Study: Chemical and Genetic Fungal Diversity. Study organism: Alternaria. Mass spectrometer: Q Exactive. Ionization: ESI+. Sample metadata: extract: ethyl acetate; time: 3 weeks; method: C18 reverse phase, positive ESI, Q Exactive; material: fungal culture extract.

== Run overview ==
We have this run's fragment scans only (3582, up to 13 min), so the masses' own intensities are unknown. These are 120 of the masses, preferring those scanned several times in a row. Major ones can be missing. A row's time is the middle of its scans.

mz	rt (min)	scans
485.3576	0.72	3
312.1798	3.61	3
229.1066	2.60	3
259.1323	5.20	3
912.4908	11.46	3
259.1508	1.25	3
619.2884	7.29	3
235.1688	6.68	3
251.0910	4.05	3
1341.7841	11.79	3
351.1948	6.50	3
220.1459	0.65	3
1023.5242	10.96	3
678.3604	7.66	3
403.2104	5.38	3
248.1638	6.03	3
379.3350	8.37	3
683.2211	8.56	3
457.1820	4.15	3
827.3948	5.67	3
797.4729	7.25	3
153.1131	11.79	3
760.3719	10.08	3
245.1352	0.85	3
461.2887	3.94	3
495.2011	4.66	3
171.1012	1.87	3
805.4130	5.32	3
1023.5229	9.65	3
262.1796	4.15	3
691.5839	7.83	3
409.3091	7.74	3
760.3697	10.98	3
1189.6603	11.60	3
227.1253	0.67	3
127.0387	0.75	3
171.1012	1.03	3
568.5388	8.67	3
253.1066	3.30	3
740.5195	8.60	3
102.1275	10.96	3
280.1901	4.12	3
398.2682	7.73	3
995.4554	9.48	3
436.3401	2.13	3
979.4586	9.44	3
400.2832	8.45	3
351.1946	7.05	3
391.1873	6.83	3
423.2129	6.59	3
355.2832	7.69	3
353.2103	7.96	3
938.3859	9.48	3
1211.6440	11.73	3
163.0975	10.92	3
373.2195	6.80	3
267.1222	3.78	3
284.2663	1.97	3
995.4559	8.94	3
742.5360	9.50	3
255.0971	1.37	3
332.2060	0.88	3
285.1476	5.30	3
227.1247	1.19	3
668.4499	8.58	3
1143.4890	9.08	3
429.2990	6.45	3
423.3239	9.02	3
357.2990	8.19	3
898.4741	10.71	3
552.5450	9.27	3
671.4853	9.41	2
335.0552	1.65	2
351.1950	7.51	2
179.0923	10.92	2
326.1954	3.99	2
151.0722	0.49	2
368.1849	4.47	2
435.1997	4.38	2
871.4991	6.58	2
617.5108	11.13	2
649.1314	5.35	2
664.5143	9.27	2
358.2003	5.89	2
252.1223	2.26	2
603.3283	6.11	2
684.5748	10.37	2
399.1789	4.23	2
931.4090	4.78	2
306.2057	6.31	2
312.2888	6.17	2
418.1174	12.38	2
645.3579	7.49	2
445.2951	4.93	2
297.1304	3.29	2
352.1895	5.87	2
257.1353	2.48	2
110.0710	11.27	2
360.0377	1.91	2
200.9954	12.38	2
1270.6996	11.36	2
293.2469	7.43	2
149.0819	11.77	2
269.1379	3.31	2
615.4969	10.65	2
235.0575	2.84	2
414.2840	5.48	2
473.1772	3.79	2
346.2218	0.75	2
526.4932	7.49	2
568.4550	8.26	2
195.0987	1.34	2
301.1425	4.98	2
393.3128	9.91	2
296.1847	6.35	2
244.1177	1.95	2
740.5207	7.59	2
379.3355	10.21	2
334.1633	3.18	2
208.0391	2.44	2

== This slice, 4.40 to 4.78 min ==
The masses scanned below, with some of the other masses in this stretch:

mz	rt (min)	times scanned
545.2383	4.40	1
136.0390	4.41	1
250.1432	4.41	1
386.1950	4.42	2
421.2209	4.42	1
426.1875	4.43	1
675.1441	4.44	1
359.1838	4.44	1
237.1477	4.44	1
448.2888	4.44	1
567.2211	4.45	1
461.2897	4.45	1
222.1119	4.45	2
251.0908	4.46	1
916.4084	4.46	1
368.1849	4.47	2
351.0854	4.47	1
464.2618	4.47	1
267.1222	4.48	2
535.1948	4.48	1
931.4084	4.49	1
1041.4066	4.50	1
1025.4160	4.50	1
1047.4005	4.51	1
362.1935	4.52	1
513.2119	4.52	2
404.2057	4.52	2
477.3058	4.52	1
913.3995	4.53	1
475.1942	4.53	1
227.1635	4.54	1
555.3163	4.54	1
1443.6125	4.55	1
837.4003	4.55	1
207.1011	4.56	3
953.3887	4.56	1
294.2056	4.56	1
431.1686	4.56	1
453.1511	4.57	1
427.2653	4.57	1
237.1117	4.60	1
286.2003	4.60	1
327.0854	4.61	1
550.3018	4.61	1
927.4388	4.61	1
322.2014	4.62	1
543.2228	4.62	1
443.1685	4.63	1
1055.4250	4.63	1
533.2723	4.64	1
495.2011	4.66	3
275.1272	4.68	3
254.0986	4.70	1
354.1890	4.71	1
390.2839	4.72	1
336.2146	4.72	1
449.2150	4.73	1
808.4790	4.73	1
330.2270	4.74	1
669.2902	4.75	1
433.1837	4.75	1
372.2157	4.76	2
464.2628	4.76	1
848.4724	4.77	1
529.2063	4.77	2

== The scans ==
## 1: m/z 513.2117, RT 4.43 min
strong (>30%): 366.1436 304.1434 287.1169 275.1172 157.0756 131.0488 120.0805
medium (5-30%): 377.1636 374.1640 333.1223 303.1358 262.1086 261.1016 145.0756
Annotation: Likely formula C29H28N4O5 ([M+H]+, ion C29H29N4O5+). Estimated probability 0.85. Likely class: Carboxylic acids and derivatives.

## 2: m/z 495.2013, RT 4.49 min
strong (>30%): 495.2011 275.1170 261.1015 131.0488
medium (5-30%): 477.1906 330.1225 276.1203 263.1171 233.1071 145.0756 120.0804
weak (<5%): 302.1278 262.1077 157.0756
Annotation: Mass differences fit H2O to 477.1906. Assigned product ions: 275.1170 C18H15N2O+, 261.1015 C17H13N2O+. Likely formula C29H26N4O4 ([M+H]+, ion C29H27N4O4+). Estimated probability 0.88.

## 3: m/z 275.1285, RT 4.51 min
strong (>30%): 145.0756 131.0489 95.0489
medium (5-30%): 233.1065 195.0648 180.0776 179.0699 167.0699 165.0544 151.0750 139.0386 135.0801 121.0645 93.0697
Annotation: By mass alone: 139.0386 C7H7O3+, 135.0801 C9H11O+, 121.0645 C8H9O+, 95.0489 C6H7O+, 93.0697 C7H9+. Formula: undetermined. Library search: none.

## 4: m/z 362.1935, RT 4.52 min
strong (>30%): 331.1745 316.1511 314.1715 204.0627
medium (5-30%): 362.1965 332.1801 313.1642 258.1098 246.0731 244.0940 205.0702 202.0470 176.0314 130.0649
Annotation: Mass differences fit C2H6O to 316.1511. Fragments: 316.1511 C16H23NNaO4+, 314.1715 C17H25NNaO3+, 246.0731 C11H13NNaO4+, 204.0627 C9H11NNaO3+, 176.0314 C7H7NNaO3+, 130.0649 C9H8N+. Likely formula C18H29NO5 ([M+Na]+, ion C18H29NNaO5+). Estimated probability 0.84.

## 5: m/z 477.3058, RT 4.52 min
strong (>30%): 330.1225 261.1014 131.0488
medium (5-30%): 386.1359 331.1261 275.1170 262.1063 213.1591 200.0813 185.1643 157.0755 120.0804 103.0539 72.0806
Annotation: Likely formula C25H40N4O5 ([M+H]+, ion C25H41N4O5+). A better scan would help confirm this. Estimated probability 0.88.
Structure candidates for C25H40N4O5 [M+H]+, most likely first: 15% CCC(C)C(N)C(=O)NC(C(=O)NC(C(=O)NC(Cc1ccccc1)C(=O)O)C(C)C)C(C)C (in silico); 85% other

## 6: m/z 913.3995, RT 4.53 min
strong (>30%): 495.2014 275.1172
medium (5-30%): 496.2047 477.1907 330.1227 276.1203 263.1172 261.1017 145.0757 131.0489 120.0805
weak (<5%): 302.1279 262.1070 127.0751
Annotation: By mass alone: 145.0757 C9H9N2+, 120.0805 C8H10N+. Formula: undetermined. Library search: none.

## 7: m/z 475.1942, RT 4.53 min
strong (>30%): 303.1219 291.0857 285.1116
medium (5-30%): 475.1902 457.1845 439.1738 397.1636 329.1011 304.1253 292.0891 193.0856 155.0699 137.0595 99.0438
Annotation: Mass differences fit 2 H2O to 439.1738. Assigned product ions: 439.1738 C25H27O7+, 329.1011 C18H17O6+, 303.1219 C17H19O5+, 291.0857 C15H15O6+, 285.1116 C17H17O4+, 155.0699 C8H11O3+. Best ion formula, uncertain: C25H31O9+. Estimated probability 0.80.

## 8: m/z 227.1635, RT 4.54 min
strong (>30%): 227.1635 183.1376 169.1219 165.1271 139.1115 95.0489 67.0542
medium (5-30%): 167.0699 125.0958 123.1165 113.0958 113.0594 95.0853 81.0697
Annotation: The ion is C13H23O3+. Estimated probability 0.99.

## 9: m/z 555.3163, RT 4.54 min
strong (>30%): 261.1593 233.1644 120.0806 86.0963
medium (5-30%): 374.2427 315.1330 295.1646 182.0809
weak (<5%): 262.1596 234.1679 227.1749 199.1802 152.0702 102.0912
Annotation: Peaks explained: 233.1644 C14H21N2O+, 86.0963 C5H12N+. Likely formula C30H42N4O6 ([M+H]+, ion C30H43N4O6+). Estimated probability 0.97.
Structure candidates for C30H42N4O6 [M+H]+, most likely first: 7% CC(C)CC(NC(=O)C(N)Cc1ccccc1)C(=O)NC(CC(C)C)C(=O)NC(Cc1ccc(O)cc1)C(=O)O (in silico); 4% CCC(C)C(NC(=O)C(N)Cc1ccccc1)C(=O)NC(CC(C)C)C(=O)NC(Cc1ccc(O)cc1)C(=O)O (in silico); 89% other

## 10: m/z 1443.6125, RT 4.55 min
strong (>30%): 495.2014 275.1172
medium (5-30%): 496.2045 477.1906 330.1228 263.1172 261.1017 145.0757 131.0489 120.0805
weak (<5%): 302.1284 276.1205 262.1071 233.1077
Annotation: By mass alone: 145.0757 C9H9N2+, 120.0805 C8H10N+. Formula: undetermined. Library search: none.

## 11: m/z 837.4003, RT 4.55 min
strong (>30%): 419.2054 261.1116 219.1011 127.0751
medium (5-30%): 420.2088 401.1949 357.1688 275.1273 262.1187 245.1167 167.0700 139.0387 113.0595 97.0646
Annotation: The ion at 419.2054 would be the monomer if this is a proton-bound dimer. By mass alone: 139.0387 C7H7O3+, 127.0751 C7H11O2+, 113.0595 C6H9O2+, 97.0646 C6H9O+. Formula: undetermined. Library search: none.

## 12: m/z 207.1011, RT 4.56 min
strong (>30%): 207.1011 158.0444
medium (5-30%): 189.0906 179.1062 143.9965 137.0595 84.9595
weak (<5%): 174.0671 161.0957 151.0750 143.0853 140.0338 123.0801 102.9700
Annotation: Mass differences fit H2O to 189.0906, CO to 179.1062. Assigned product ions: 189.0906 C12H13O2+, 179.1062 C11H15O2+, 137.0595 C8H9O2+. The ion is C12H15O3+.

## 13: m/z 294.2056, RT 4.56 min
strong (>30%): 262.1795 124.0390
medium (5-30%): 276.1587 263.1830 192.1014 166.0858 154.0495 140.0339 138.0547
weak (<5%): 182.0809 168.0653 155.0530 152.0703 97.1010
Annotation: Fragment formulas: 262.1795 C16H24NO2+, 192.1014 C11H14NO2+, 166.0858 C9H12NO2+, 140.0339 C6H6NO3+, 138.0547 C7H8NO2+, 124.0390 C6H6NO2+. Likely formula C17H27NO3 ([M+H]+, ion C17H28NO3+). Estimated probability 0.99.

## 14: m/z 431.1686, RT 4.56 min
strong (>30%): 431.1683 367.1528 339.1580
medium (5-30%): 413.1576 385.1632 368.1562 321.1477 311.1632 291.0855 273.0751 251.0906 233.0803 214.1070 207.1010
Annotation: Assigned ions: 413.1576 C23H25O7+, 367.1528 C22H23O5+, 339.1580 C21H23O4+, 233.0803 C13H13O4+. Likely formula C23H26O8 ([M+H]+, ion C23H27O8+). Estimated probability 0.94.

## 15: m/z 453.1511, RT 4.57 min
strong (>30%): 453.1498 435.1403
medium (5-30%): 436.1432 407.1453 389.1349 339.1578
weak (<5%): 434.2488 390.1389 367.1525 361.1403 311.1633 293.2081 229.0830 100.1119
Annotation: Elutes with scan 14, and together they fit one molecule, C23H26O8, as [M+H]+ there and [M+Na]+ here. So this ion is probably C23H26NaO8+.

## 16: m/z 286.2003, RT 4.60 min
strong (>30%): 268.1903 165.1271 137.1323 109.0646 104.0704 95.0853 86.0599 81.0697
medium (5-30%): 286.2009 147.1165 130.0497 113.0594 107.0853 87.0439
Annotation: Peaks explained: 137.1323 C10H17+, 104.0704 C4H10NO2+, 95.0853 C7H11+, 86.0599 C4H8NO+. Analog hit: 3-hydroxynonanoyl GABA | CCCCCCC(O)CC(=O)NCCCC(=O)O | [M+H]+ | delta +26.0157 | +C2H2. That gives C15H27NO4 ([M+H]+). The formula is firmer than the structure.

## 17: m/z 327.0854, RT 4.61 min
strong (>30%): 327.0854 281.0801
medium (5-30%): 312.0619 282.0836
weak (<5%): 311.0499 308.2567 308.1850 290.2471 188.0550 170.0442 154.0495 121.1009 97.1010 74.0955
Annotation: Likely formula C18H14O6 ([M+H]+, ion C18H15O6+). Estimated probability 0.92.

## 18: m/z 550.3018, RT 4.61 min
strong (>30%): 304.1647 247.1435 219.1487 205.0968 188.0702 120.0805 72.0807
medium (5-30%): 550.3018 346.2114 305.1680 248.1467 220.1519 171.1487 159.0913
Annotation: Likely formula C30H39N5O5 ([M+H]+, ion C30H40N5O5+). Estimated probability 1.00.
Structure candidates for C30H39N5O5 [M+H]+, most likely first: 16% CC(C)C(NC(=O)C(N)Cc1ccccc1)C(=O)NC(C(=O)NC(Cc1c[nH]c2ccccc12)C(=O)O)C(C)C (in silico); 84% other

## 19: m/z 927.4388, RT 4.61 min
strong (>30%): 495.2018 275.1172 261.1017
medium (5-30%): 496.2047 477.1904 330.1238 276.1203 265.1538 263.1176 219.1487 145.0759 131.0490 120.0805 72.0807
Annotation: By mass alone: 145.0759 C9H9N2+, 120.0805 C8H10N+, 72.0807 C4H10N+. Often a marker: 120.0805 (phenylalanine immonium); isomers are possible. Formula: undetermined. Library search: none.

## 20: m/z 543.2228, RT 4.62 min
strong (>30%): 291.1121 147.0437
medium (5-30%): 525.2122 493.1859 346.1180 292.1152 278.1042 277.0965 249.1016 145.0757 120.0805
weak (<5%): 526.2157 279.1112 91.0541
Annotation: Mass differences fit H2O to 525.2122. Best ion formula, uncertain: C30H31N4O6+. Estimated probability 0.81.

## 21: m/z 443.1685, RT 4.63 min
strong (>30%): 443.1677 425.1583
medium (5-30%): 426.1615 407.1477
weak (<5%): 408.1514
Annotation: Likely formula C24H26O8 ([M+H]+, ion C24H27O8+). Estimated probability 0.77.

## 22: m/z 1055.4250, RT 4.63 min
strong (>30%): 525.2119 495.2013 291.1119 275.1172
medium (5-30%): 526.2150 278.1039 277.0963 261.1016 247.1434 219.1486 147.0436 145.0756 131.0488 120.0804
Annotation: By mass alone: 145.0756 C9H9N2+, 120.0804 C8H10N+. Often a marker: 120.0804 (phenylalanine immonium); isomers are possible. Formula: undetermined. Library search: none.

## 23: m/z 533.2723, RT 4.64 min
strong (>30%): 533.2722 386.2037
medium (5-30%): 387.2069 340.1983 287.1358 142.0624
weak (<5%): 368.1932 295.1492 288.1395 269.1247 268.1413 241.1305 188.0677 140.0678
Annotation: Likely Bilaid A, CC(C)C(NC(=O)C(N)Cc1ccccc1)C(=O)NC(C(=O)NC(Cc1ccccc1)C(=O)O)C(C)C or a close isomer (C28H38N4O5, [M+Na]+). Estimated probability 0.71.

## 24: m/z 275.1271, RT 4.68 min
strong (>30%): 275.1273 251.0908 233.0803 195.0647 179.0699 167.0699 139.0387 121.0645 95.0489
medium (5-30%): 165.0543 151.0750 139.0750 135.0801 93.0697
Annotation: The ion is C16H19O4+. Estimated probability 0.99.

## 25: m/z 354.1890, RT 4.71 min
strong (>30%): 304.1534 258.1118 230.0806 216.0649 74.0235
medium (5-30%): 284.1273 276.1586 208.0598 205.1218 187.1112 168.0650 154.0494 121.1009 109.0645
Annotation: Best ion formula, uncertain: C18H28NO6+. This ion alone may not settle the call. Estimated probability 0.58.

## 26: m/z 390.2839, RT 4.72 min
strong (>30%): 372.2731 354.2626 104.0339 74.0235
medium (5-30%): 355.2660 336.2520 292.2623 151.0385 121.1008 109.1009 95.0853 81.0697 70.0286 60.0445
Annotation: The ion is C20H40NO6+. Estimated probability 1.00.

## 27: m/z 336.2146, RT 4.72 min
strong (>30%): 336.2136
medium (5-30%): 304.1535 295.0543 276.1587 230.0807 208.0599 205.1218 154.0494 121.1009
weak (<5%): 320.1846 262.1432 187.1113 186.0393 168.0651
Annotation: The ion is C17H31NNaO4+. This ion alone may not settle the call.

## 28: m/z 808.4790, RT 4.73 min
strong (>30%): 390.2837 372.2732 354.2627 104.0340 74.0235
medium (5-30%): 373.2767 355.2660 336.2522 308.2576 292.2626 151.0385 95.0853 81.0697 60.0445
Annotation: By mass alone: 104.0340 C3H6NO3+, 95.0853 C7H11+, 81.0697 C6H9+, 74.0235 C2H4NO2+, 60.0445 C2H6NO+. Formula: undetermined. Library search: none.

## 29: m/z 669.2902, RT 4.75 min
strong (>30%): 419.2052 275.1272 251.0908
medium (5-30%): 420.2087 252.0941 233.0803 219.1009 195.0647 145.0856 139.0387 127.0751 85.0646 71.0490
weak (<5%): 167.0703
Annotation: Best ion formula, uncertain: C36H45O12+. Estimated probability 0.75.

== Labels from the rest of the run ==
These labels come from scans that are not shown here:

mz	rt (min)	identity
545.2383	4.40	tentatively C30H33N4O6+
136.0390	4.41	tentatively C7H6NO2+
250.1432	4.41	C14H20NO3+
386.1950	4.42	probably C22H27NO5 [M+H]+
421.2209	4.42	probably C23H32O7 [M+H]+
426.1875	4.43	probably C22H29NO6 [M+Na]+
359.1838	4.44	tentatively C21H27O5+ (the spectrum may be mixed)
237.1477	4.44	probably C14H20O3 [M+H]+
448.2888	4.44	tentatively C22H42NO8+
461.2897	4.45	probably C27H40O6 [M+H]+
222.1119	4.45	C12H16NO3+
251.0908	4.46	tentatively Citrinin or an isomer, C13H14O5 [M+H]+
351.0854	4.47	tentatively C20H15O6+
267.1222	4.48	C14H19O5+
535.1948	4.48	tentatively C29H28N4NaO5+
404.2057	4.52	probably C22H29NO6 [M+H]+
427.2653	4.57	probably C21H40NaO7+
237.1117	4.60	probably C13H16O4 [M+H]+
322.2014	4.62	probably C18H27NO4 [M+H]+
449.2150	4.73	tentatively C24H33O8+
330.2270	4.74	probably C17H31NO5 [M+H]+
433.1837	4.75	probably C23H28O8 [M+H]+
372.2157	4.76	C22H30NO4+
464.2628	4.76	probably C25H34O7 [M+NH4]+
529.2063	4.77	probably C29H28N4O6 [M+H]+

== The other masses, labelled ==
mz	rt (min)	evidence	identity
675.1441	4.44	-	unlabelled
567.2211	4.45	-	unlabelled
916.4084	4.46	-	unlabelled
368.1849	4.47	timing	probably [M+H-H2O]+ of the molecule that gives 386.1950 (C22H27NO5)
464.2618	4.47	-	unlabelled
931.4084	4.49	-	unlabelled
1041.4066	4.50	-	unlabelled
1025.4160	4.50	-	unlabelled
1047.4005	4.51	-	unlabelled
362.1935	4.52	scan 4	probably C18H29NO5 [M+Na]+
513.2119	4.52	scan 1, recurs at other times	probably C29H28N4O5 [M+H]+ (perhaps background, or a peak's tail)
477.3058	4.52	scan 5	probably C25H40N4O5 [M+H]+
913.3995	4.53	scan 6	unlabelled
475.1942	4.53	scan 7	tentatively C25H31O9+
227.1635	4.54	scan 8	C13H23O3+
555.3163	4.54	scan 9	probably C30H42N4O6 [M+H]+
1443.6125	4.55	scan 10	unlabelled
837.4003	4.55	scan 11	unlabelled
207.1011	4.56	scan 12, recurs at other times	probably C12H15O3+ (perhaps background, or a peak's tail)
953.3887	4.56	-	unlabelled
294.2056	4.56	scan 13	probably C17H27NO3 [M+H]+
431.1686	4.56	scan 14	probably C23H26O8 [M+H]+
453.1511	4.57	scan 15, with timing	probably [M+Na]+ of the molecule that gives 431.1686 (C23H26O8)
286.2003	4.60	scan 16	probably C15H27NO4 [M+H]+
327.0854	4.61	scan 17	probably C18H14O6 [M+H]+
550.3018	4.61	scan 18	probably C30H39N5O5 [M+H]+
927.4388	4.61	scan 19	unlabelled
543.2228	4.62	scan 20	tentatively C30H31N4O6+
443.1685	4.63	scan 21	probably C24H26O8 [M+H]+
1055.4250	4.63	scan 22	unlabelled
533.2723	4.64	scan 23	likely Bilaid A or an isomer, C28H38N4O5 [M+Na]+
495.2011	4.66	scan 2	probably C29H26N4O4 [M+H]+
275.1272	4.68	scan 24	C16H19O4+
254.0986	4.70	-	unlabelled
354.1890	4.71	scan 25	tentatively C18H28NO6+
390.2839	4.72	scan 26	C20H40NO6+
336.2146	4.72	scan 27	probably C17H31NNaO4+
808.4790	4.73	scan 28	unlabelled
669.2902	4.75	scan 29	tentatively C36H45O12+
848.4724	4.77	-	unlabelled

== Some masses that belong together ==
- At 4.42 min, 2 masses probably come from one molecule, C22H27NO5: 386.1950 [M+H]+ and 368.1849 [M+H-H2O]+.
- At 4.56 min, 2 masses probably come from one molecule, C23H26O8: 431.1686 [M+H]+ and 453.1511 [M+Na]+.